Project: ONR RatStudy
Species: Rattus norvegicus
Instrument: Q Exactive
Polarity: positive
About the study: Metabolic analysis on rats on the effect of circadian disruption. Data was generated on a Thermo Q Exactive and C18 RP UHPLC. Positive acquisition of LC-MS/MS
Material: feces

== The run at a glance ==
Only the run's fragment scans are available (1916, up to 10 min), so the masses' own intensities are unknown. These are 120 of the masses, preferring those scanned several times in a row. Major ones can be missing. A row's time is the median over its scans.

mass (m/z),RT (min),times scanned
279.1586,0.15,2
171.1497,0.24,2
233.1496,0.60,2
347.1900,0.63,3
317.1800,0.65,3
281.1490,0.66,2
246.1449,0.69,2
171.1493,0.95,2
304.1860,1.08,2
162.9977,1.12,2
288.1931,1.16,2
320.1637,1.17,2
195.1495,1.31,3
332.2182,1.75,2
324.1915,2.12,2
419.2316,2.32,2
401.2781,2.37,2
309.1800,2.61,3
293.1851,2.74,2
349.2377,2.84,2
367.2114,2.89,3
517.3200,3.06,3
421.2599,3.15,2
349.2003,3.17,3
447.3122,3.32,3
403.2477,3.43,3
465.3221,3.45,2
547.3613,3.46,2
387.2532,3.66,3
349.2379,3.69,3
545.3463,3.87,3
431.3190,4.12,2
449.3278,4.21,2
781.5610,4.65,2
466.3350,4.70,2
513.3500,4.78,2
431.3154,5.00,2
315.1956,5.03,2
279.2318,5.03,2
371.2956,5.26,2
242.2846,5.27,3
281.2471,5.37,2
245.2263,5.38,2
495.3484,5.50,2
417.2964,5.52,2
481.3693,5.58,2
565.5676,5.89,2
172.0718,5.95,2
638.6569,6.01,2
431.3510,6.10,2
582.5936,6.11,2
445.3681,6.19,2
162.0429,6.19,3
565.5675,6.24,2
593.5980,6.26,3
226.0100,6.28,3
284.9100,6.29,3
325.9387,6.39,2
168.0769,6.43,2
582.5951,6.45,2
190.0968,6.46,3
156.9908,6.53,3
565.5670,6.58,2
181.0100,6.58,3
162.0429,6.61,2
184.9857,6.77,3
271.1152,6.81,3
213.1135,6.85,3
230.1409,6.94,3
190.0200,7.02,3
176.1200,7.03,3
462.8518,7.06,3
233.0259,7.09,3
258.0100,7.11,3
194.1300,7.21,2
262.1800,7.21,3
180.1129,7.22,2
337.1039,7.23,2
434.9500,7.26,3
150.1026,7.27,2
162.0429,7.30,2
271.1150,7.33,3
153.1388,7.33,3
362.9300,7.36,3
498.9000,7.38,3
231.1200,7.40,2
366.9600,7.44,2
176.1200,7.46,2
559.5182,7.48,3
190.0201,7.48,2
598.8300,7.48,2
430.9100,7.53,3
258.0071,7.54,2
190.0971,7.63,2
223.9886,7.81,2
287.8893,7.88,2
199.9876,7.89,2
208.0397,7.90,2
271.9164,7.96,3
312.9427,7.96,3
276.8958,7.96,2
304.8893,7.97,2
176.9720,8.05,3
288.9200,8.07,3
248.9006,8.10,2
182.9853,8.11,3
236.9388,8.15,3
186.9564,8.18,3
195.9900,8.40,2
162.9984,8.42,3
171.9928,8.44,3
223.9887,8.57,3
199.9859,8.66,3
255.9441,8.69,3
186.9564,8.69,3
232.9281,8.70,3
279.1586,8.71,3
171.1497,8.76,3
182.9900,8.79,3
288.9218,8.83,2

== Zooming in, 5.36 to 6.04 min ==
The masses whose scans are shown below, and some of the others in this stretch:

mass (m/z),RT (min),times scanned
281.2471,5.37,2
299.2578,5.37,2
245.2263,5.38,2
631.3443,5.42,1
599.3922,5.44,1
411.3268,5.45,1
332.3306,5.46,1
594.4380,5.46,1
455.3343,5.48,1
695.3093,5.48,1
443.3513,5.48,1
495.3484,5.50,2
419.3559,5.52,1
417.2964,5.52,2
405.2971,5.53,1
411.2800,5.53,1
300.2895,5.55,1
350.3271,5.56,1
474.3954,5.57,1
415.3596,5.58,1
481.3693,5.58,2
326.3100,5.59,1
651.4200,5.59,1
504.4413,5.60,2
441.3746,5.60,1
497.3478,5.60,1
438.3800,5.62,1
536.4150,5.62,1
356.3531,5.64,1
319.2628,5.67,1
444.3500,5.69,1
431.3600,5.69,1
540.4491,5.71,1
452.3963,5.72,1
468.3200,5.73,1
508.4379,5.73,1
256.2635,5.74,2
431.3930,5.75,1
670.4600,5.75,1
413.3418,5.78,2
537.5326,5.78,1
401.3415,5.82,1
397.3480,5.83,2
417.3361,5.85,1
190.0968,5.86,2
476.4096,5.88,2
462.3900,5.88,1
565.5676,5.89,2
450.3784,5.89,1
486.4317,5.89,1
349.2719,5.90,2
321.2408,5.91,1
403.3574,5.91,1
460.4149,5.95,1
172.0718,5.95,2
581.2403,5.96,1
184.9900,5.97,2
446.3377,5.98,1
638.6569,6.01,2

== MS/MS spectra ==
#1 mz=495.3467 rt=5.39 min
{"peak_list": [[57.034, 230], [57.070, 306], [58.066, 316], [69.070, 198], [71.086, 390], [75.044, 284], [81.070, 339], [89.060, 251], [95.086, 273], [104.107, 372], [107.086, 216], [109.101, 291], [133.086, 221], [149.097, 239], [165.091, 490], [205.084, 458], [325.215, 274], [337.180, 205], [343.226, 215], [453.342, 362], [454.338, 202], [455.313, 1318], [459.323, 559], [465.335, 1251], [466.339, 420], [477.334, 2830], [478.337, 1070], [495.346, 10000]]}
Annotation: Ranked ion formulas (unconfirmed): C24H51N2O6S+, score 0.10. Losses from the precursor: CH2O to 465.335. Fragments with one fitting formula: 149.097 C10H13O+, 109.101 C8H13+, 107.086 C8H11+, 104.107 C5H14NO+, 95.086 C7H11+, 89.060 C4H9O2+, 81.070 C6H9+, 75.044 C3H7O2+, 71.086 C5H11+, 69.070 C5H9+, 58.066 C3H8N+, 57.070 C4H9+, 57.034 C3H5O+.

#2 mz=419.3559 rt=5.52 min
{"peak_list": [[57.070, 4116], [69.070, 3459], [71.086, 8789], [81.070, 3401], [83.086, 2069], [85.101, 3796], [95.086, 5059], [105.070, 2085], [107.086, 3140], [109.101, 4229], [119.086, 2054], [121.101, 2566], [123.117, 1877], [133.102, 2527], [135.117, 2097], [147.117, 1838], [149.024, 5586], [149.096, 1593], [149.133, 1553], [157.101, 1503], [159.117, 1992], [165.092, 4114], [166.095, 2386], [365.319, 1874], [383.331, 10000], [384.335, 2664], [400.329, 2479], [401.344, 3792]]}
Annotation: Losses from the precursor: H2O to 401.344. Fragments with one fitting formula: 159.117 C12H15+, 157.101 C12H13+, 149.133 C11H17+, 147.117 C11H15+, 135.117 C10H15+, 133.102 C10H13+, 123.117 C9H15+, 121.101 C9H13+, 119.086 C9H11+, 109.101 C8H13+, 107.086 C8H11+, 105.070 C8H9+, 95.086 C7H11+, 85.101 C6H13+, 83.086 C6H11+, 81.070 C6H9+, 71.086 C5H11+, 69.070 C5H9+, 57.070 C4H9+.

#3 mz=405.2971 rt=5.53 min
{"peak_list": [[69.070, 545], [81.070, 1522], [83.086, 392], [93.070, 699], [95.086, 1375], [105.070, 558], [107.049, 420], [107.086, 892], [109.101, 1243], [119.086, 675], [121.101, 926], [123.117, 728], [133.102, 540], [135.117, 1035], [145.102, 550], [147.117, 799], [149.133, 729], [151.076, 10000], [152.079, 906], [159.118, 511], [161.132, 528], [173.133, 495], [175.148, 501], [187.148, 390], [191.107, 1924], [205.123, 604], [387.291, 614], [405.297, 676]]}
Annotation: Composition C25H41O4+; not identified further. Estimated probability 0.99.
Assigned peaks:
405.297 precursor
387.291 C25H39O3+ (loss of H2O)
205.123 C13H17O2+
191.107 C12H15O2+
175.148 C13H19+
173.133 C13H17+
161.132 C12H17+
159.118 C12H15+
151.076 C9H11O2+
149.133 C11H17+
147.117 C11H15+
145.102 C11H13+
135.117 C10H15+
133.102 C10H13+
123.117 C9H15+
121.101 C9H13+
119.086 C9H11+
109.101 C8H13+
107.086 C8H11+
107.049 C7H7O+
105.070 C8H9+
95.086 C7H11+
93.070 C7H9+
81.070 C6H9+
69.070 C5H9+

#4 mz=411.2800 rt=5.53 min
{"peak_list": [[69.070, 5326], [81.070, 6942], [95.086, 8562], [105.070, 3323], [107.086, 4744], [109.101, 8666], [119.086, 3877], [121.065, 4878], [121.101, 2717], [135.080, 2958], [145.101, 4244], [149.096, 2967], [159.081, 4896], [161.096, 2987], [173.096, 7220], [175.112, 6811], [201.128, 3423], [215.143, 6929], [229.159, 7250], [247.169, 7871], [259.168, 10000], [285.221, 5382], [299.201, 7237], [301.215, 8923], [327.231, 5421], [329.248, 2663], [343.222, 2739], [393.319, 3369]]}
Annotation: Fragments with one fitting formula: 145.101 C11H13+, 121.101 C9H13+, 119.086 C9H11+, 109.101 C8H13+, 107.086 C8H11+, 105.070 C8H9+, 95.086 C7H11+, 81.070 C6H9+, 69.070 C5H9+.

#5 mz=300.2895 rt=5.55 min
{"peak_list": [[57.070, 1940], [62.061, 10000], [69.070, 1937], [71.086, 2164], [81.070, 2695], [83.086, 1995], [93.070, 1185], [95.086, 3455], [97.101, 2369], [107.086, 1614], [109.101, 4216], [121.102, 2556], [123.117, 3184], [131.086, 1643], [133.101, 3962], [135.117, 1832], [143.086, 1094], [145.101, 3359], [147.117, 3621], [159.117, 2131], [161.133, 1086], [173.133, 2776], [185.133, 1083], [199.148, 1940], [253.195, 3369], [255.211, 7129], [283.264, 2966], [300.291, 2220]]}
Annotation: Lipid: NAE 16:0 (C18H37NO2, [M+H]+). The spectrum gives chain length, not branching or attachment site.
Assigned peaks:
300.291 precursor
283.264 C18H35O2+ (loss of NH3)
161.133 C12H17+
147.117 C11H15+
135.117 C10H15+
133.101 C10H13+
123.117 C9H15+
121.102 C9H13+
109.101 C8H13+
107.086 C8H11+
97.101 C7H13+
95.086 C7H11+
93.070 C7H9+
83.086 C6H11+
81.070 C6H9+
71.086 C5H11+
69.070 C5H9+
62.061 C2H8NO+
57.070 C4H9+

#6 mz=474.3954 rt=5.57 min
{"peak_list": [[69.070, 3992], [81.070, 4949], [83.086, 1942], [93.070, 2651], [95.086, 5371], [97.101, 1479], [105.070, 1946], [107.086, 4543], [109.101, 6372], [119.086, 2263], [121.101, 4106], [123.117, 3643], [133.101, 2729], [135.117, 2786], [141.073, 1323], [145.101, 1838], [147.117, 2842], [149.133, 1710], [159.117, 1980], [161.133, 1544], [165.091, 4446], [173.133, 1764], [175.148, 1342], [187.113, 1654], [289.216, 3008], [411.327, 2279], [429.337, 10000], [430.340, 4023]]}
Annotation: Ion C30H52NO3+, likely [M+NH4]+ of C30H48O3; structure open. Estimated probability 1.00.
Ranked candidates for C30H48O3 [M+NH4]+:
Bryonolic acid, CC1(C(=O)O)CCC2(C)CCC3(C)C4=C(CCC3(C)C2C1)C1(C)CCC(O)C(C)(C)C1CC4 (0.19)
Trametenolic acid, CC(C)=CCCC(C(=O)O)C1CCC2(C)C3=C(CCC12C)C1(C)CCC(O)C(C)(C)C1CC3 (0.08)
something else (0.73)
Assigned peaks:
429.337 C28H45O3+ (loss of C2H7N)
411.327 C28H43O2+
289.216 C19H29O2+ (loss of C11H23NO)
187.113 C13H15O+
175.148 C13H19+
173.133 C13H17+
165.091 C10H13O2+
161.133 C12H17+
159.117 C12H15+
149.133 C11H17+
147.117 C11H15+
145.101 C11H13+
135.117 C10H15+
133.101 C10H13+
123.117 C9H15+
121.101 C9H13+
119.086 C9H11+
109.101 C8H13+
107.086 C8H11+
105.070 C8H9+
97.101 C7H13+
95.086 C7H11+
93.070 C7H9+
83.086 C6H11+
81.070 C6H9+
69.070 C5H9+

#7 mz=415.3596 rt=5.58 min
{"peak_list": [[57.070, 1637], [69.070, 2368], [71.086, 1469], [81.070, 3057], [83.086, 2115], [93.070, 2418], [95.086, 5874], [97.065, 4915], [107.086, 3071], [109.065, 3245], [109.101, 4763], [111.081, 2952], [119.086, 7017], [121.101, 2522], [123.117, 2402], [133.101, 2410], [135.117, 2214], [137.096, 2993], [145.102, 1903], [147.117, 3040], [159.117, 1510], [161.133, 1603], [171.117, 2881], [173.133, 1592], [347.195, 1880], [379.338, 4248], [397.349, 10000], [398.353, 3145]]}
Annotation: Composition C28H47O2+; not identified further. Estimated probability 1.00.
Assigned peaks:
397.349 C28H45O+ (loss of H2O)
379.338 C28H43+ (loss of 2 H2O)
173.133 C13H17+
171.117 C13H15+
161.133 C12H17+
159.117 C12H15+
147.117 C11H15+
145.102 C11H13+
137.096 C9H13O+
135.117 C10H15+
133.101 C10H13+
123.117 C9H15+
121.101 C9H13+
119.086 C9H11+
111.081 C7H11O+
109.101 C8H13+
109.065 C7H9O+
107.086 C8H11+
97.065 C6H9O+
95.086 C7H11+
93.070 C7H9+
83.086 C6H11+
81.070 C6H9+
71.086 C5H11+
69.070 C5H9+
57.070 C4H9+

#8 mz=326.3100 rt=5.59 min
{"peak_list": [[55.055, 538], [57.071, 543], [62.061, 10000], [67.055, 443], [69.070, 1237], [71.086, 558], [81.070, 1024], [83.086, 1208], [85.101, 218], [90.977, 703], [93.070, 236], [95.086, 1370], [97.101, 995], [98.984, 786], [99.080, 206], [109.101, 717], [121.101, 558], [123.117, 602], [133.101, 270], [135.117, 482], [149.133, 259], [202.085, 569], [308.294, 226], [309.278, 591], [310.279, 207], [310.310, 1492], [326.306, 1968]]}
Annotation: Fragments with one fitting formula: 123.117 C9H15+, 121.101 C9H13+, 109.101 C8H13+, 97.101 C7H13+, 95.086 C7H11+, 83.086 C6H11+, 81.070 C6H9+, 71.086 C5H11+, 69.070 C5H9+, 62.061 C2H8NO+, 57.071 C4H9+, 55.055 C4H7+.

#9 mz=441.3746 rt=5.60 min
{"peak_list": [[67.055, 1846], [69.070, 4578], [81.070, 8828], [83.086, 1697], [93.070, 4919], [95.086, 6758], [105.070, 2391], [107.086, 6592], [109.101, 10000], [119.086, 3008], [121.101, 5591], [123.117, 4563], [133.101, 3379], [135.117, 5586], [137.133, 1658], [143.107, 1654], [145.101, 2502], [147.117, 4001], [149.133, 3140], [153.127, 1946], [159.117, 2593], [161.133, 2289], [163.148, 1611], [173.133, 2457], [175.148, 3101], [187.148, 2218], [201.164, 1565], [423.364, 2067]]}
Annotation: Composition C30H49O2+; not identified further. Estimated probability 1.00.
Assigned peaks:
423.364 C30H47O+ (loss of H2O)
201.164 C15H21+
187.148 C14H19+
175.148 C13H19+
173.133 C13H17+
163.148 C12H19+
161.133 C12H17+
159.117 C12H15+
153.127 C10H17O+
149.133 C11H17+
147.117 C11H15+
145.101 C11H13+
143.107 C8H15O2+
137.133 C10H17+
135.117 C10H15+
133.101 C10H13+
123.117 C9H15+
121.101 C9H13+
119.086 C9H11+
109.101 C8H13+
107.086 C8H11+
105.070 C8H9+
95.086 C7H11+
93.070 C7H9+
83.086 C6H11+
81.070 C6H9+
69.070 C5H9+
67.055 C5H7+

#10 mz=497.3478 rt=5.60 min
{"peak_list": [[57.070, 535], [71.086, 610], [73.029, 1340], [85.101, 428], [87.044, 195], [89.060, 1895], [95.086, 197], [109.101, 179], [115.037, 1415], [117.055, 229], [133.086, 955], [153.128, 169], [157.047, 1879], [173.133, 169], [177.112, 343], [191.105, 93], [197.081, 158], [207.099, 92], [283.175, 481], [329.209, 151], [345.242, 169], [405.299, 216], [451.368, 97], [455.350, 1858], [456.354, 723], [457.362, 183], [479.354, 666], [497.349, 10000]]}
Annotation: Fragments with one fitting formula: 173.133 C13H17+, 153.128 C10H17O+, 117.055 C5H9O3+, 109.101 C8H13+, 95.086 C7H11+, 89.060 C4H9O2+, 87.044 C4H7O2+, 85.101 C6H13+, 73.029 C3H5O2+, 71.086 C5H11+, 57.070 C4H9+.

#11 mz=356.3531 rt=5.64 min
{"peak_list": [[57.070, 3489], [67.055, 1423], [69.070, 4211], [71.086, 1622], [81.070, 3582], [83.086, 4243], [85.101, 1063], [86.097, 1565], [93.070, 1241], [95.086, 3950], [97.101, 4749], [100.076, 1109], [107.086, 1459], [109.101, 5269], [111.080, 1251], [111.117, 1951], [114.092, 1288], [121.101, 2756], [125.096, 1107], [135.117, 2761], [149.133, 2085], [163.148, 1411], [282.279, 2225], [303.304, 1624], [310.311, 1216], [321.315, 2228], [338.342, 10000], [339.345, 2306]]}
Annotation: Composition C22H46NO2+; not identified further. Estimated probability 1.00.
Assigned peaks:
338.342 C22H44NO+ (loss of H2O)
321.315 C22H41O+ (loss of H2O + NH3)
310.311 C20H40NO+ (loss of C2H6O)
303.304 C22H39+ (loss of 2 H2O + NH3)
282.279 C18H36NO+ (loss of C4H10O)
163.148 C12H19+
149.133 C11H17+
135.117 C10H15+
125.096 C8H13O+
121.101 C9H13+
114.092 C6H12NO+
111.117 C8H15+
111.080 C7H11O+
109.101 C8H13+
107.086 C8H11+
100.076 C5H10NO+
97.101 C7H13+
95.086 C7H11+
93.070 C7H9+
86.097 C5H12N+
85.101 C6H13+
83.086 C6H11+
81.070 C6H9+
71.086 C5H11+
69.070 C5H9+
67.055 C5H7+
57.070 C4H9+

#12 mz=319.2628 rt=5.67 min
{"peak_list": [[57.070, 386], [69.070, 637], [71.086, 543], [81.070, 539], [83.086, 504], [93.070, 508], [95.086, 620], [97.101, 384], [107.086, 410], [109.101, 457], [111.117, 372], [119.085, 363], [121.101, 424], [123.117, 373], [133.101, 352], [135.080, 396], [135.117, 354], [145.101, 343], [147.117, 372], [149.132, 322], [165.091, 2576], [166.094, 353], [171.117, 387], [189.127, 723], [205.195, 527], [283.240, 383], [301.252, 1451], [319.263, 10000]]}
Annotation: Composition C21H35O2+; not identified further. Estimated probability 0.95.
Assigned peaks:
319.263 precursor
301.252 C21H33O+ (loss of H2O)
205.195 C15H25+ (loss of C6H10O2)
189.127 C13H17O+ (loss of C8H18O)
171.117 C13H15+
165.091 C10H13O2+ (loss of C11H22)
149.132 C11H17+ (loss of C10H18O2)
147.117 C11H15+ (loss of C10H20O2)
145.101 C11H13+ (loss of C10H22O2)
135.117 C10H15+ (loss of C11H20O2)
135.080 C9H11O+ (loss of C12H24O)
133.101 C10H13+ (loss of C11H22O2)
123.117 C9H15+ (loss of C12H20O2)
121.101 C9H13+ (loss of C12H22O2)
119.085 C9H11+
111.117 C8H15+
109.101 C8H13+
107.086 C8H11+
97.101 C7H13+
95.086 C7H11+
93.070 C7H9+
83.086 C6H11+
81.070 C6H9+
71.086 C5H11+
69.070 C5H9+
57.070 C4H9+

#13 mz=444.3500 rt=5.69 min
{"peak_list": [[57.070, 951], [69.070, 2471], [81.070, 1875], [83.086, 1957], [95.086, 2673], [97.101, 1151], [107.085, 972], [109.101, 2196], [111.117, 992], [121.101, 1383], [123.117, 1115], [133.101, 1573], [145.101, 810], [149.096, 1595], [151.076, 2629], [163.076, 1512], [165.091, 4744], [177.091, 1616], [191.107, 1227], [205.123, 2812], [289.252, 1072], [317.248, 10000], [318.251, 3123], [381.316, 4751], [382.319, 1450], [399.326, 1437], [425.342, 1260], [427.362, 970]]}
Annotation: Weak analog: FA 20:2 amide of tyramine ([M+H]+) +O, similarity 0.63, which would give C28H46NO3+. Ranked ion formulas (unconfirmed): C28H46NO3+, score 0.20. Fragments with one fitting formula: 145.101 C11H13+, 133.101 C10H13+, 123.117 C9H15+, 121.101 C9H13+, 111.117 C8H15+, 109.101 C8H13+, 107.085 C8H11+, 97.101 C7H13+, 95.086 C7H11+, 83.086 C6H11+, 81.070 C6H9+, 69.070 C5H9+, 57.070 C4H9+.

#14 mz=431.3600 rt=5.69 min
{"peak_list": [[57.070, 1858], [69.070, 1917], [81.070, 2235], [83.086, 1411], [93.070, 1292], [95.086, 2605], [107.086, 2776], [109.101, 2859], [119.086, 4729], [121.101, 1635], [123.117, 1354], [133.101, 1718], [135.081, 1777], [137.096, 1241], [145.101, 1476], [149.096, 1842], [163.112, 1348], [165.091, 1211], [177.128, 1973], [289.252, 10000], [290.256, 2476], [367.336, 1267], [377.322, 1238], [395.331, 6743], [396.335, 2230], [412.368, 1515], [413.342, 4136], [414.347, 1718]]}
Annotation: Fragments with one fitting formula: 145.101 C11H13+, 135.081 C9H11O+, 133.101 C10H13+, 123.117 C9H15+, 121.101 C9H13+, 119.086 C9H11+, 109.101 C8H13+, 107.086 C8H11+, 95.086 C7H11+, 93.070 C7H9+, 83.086 C6H11+, 81.070 C6H9+, 69.070 C5H9+, 57.070 C4H9+.

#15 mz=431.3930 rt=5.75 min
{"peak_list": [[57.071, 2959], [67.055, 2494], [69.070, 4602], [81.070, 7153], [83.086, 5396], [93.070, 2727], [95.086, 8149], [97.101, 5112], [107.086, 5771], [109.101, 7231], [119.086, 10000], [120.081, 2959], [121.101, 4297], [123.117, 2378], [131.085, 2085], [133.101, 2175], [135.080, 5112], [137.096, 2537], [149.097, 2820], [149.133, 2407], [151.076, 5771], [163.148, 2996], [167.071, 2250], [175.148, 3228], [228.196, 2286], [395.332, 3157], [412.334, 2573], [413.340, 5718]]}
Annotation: Fragments with one fitting formula: 163.148 C12H19+, 149.133 C11H17+, 149.097 C10H13O+, 133.101 C10H13+, 131.085 C10H11+, 123.117 C9H15+, 121.101 C9H13+, 120.081 C8H10N+, 119.086 C9H11+, 109.101 C8H13+, 107.086 C8H11+, 97.101 C7H13+, 95.086 C7H11+, 93.070 C7H9+, 83.086 C6H11+, 81.070 C6H9+, 69.070 C5H9+, 67.055 C5H7+, 57.071 C4H9+.

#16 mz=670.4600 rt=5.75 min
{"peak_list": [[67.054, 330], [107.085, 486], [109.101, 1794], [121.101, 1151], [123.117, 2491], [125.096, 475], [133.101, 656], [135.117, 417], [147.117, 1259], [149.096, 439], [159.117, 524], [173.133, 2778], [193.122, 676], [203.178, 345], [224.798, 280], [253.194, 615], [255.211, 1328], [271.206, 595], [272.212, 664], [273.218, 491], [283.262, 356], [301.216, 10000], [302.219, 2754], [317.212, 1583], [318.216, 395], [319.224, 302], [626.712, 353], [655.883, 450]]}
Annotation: Fragments with one fitting formula: 173.133 C13H17+, 159.117 C12H15+, 147.117 C11H15+, 133.101 C10H13+, 123.117 C9H15+, 121.101 C9H13+, 109.101 C8H13+.

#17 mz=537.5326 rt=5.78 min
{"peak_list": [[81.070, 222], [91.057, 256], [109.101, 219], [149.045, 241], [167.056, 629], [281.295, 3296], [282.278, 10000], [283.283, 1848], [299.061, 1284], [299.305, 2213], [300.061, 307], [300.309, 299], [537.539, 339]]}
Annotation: Likely N-[2-(hexadecanoylamino)ethyl]hexadecanamide, CCCCCCCCCCCCCCCC(=O)NCCNC(=O)CCCCCCCCCCCCCCC or a close isomer (C34H68N2O2, [M+H]+). Estimated probability 0.71.
Assigned peaks:
537.539 precursor
299.305 C18H39N2O+
282.278 C18H36NO+
281.295 C18H37N2+

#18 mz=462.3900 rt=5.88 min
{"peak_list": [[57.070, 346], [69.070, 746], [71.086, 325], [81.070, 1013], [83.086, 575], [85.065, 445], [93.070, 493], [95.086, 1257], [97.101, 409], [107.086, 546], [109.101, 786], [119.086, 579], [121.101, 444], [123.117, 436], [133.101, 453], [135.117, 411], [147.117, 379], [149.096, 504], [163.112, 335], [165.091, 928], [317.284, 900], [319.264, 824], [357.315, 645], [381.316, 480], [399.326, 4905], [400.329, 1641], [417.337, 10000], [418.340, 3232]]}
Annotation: Fragments with one fitting formula: 119.086 C9H11+, 109.101 C8H13+, 107.086 C8H11+, 95.086 C7H11+, 83.086 C6H11+, 81.070 C6H9+, 69.070 C5H9+.

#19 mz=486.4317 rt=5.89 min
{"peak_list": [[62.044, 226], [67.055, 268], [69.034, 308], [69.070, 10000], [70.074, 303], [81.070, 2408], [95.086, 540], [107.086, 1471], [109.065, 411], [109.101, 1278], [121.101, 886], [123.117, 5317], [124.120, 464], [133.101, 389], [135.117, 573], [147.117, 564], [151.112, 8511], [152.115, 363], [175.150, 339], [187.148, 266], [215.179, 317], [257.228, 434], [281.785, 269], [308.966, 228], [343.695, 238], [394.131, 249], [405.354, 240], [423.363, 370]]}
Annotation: Best ion formula, uncertain: C32H56NO2+. Estimated probability 0.58.
Assigned peaks:
257.228 C19H29+
151.112 C10H15O+
147.117 C11H15+
135.117 C10H15+
123.117 C9H15+
121.101 C9H13+
109.101 C8H13+
109.065 C7H9O+
107.086 C8H11+
95.086 C7H11+
81.070 C6H9+
69.070 C5H9+

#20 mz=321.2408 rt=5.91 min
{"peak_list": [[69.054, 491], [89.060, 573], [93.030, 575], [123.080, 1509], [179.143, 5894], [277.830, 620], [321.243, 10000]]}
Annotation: Best ion formula, uncertain: C20H33O3+. This scan alone may not settle the call. Estimated probability 0.78.
Assigned peaks:
321.243 precursor
179.143 C12H19O+ (loss of C8H14O2)
123.080 C8H11O+ (loss of C12H22O2)

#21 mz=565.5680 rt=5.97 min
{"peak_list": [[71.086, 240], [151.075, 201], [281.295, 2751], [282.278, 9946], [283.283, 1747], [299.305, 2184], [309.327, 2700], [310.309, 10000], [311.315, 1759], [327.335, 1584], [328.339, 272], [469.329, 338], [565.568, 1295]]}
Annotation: Likely N-[2-(hexadecanoylamino)ethyl]octadecanamide, CCCCCCCCCCCCCCCCCC(=O)NCCNC(=O)CCCCCCCCCCCCCCC or a close isomer (C36H72N2O2, [M+H]+). Estimated probability 0.73.
Assigned peaks:
565.568 precursor
310.309 C20H40NO+
309.327 C20H41N2+
299.305 C18H39N2O+
282.278 C18H36NO+
281.295 C18H37N2+

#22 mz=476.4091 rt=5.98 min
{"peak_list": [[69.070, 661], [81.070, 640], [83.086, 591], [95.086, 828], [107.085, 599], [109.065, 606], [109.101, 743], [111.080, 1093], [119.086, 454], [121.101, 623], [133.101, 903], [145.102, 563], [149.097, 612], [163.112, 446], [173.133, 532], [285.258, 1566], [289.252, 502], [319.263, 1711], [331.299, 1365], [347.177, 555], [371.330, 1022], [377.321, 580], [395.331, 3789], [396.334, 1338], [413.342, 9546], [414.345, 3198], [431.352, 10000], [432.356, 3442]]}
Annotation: Best ion formula, uncertain: C30H54NO3+. Estimated probability 0.88.
Assigned peaks:
431.352 C28H47O3+ (loss of C2H7N)
413.342 C28H45O2+
395.331 C28H43O+
377.321 C28H41+
371.330 C26H43O+ (loss of C4H11NO2)
331.299 C23H39O+ (loss of C7H15NO2)
319.263 C21H35O2+ (loss of C9H19NO)
289.252 C20H33O+ (loss of C10H21NO2)
285.258 C21H33+ (loss of C9H21NO3)
173.133 C13H17+
163.112 C11H15O+
149.097 C10H13O+
145.102 C11H13+
133.101 C10H13+
121.101 C9H13+
119.086 C9H11+
111.080 C7H11O+
109.101 C8H13+
109.065 C7H9O+
107.085 C8H11+
95.086 C7H11+
83.086 C6H11+
81.070 C6H9+
69.070 C5H9+

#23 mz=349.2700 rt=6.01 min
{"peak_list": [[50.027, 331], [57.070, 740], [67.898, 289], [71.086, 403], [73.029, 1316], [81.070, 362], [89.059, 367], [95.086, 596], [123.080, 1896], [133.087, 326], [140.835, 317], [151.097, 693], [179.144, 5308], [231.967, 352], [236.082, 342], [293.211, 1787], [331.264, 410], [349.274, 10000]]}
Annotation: Fragments with one fitting formula: 133.087 C6H13O3+, 95.086 C7H11+, 89.059 C4H9O2+, 81.070 C6H9+, 73.029 C3H5O2+, 71.086 C5H11+, 57.070 C4H9+.

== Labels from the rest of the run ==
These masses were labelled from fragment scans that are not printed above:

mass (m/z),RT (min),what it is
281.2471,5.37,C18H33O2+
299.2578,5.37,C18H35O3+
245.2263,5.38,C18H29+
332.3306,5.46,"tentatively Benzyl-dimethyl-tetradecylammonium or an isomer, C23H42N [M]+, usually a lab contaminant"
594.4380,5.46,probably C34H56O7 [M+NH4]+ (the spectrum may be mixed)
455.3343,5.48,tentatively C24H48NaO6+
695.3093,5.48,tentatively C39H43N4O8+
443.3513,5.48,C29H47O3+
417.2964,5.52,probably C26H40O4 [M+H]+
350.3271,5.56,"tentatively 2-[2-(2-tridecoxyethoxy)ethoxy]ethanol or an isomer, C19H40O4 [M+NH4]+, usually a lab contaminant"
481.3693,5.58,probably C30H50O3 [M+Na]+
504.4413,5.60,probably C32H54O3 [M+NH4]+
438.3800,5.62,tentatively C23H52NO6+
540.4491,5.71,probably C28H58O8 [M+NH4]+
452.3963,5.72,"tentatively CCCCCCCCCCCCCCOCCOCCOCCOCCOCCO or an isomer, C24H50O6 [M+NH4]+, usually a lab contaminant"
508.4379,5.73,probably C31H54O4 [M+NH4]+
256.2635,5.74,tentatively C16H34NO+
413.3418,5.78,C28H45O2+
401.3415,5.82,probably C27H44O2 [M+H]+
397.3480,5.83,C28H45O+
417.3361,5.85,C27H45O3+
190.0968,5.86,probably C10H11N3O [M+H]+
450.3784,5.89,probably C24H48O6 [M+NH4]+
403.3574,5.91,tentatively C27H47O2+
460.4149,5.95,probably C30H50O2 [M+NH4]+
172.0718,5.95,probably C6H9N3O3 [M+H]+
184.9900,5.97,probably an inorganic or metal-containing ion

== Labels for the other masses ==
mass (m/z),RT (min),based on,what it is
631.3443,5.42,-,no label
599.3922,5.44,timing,probably [M+Na]+ of the molecule that gives 594.4380 (C34H56O7)
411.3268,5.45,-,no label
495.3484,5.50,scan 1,no label
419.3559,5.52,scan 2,no label
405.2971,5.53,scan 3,C25H41O4+
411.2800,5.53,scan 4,no label
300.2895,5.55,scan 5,"NAE 16:0, C18H37NO2 [M+H]+"
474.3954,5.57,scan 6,probably C30H48O3 [M+NH4]+
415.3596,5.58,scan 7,C28H47O2+
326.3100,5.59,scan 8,no label
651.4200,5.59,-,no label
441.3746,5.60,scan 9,C30H49O2+
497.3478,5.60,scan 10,no label
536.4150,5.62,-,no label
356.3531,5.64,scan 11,C22H46NO2+
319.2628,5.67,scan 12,C21H35O2+
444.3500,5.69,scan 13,no label
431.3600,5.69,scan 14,no label
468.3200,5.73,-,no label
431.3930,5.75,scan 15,no label
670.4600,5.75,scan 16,no label
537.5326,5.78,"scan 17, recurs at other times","likely N-[2-(hexadecanoylamino)ethyl]hexadecanamide or an isomer, C34H68N2O2 [M+H]+, usually a lab contaminant (perhaps background, or a peak's tail)"
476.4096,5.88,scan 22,tentatively C30H54NO3+
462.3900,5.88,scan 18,no label
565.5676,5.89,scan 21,"likely N-[2-(hexadecanoylamino)ethyl]octadecanamide or an isomer, C36H72N2O2 [M+H]+, usually a lab contaminant"
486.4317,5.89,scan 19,tentatively C32H56NO2+
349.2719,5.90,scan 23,no label
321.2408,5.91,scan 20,tentatively C20H33O3+
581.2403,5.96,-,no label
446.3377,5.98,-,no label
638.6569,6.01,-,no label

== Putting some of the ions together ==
- At 5.46 min, 2 masses probably come from one molecule, C34H56O7: 594.4380 [M+NH4]+ and 599.3922 [M+Na]+.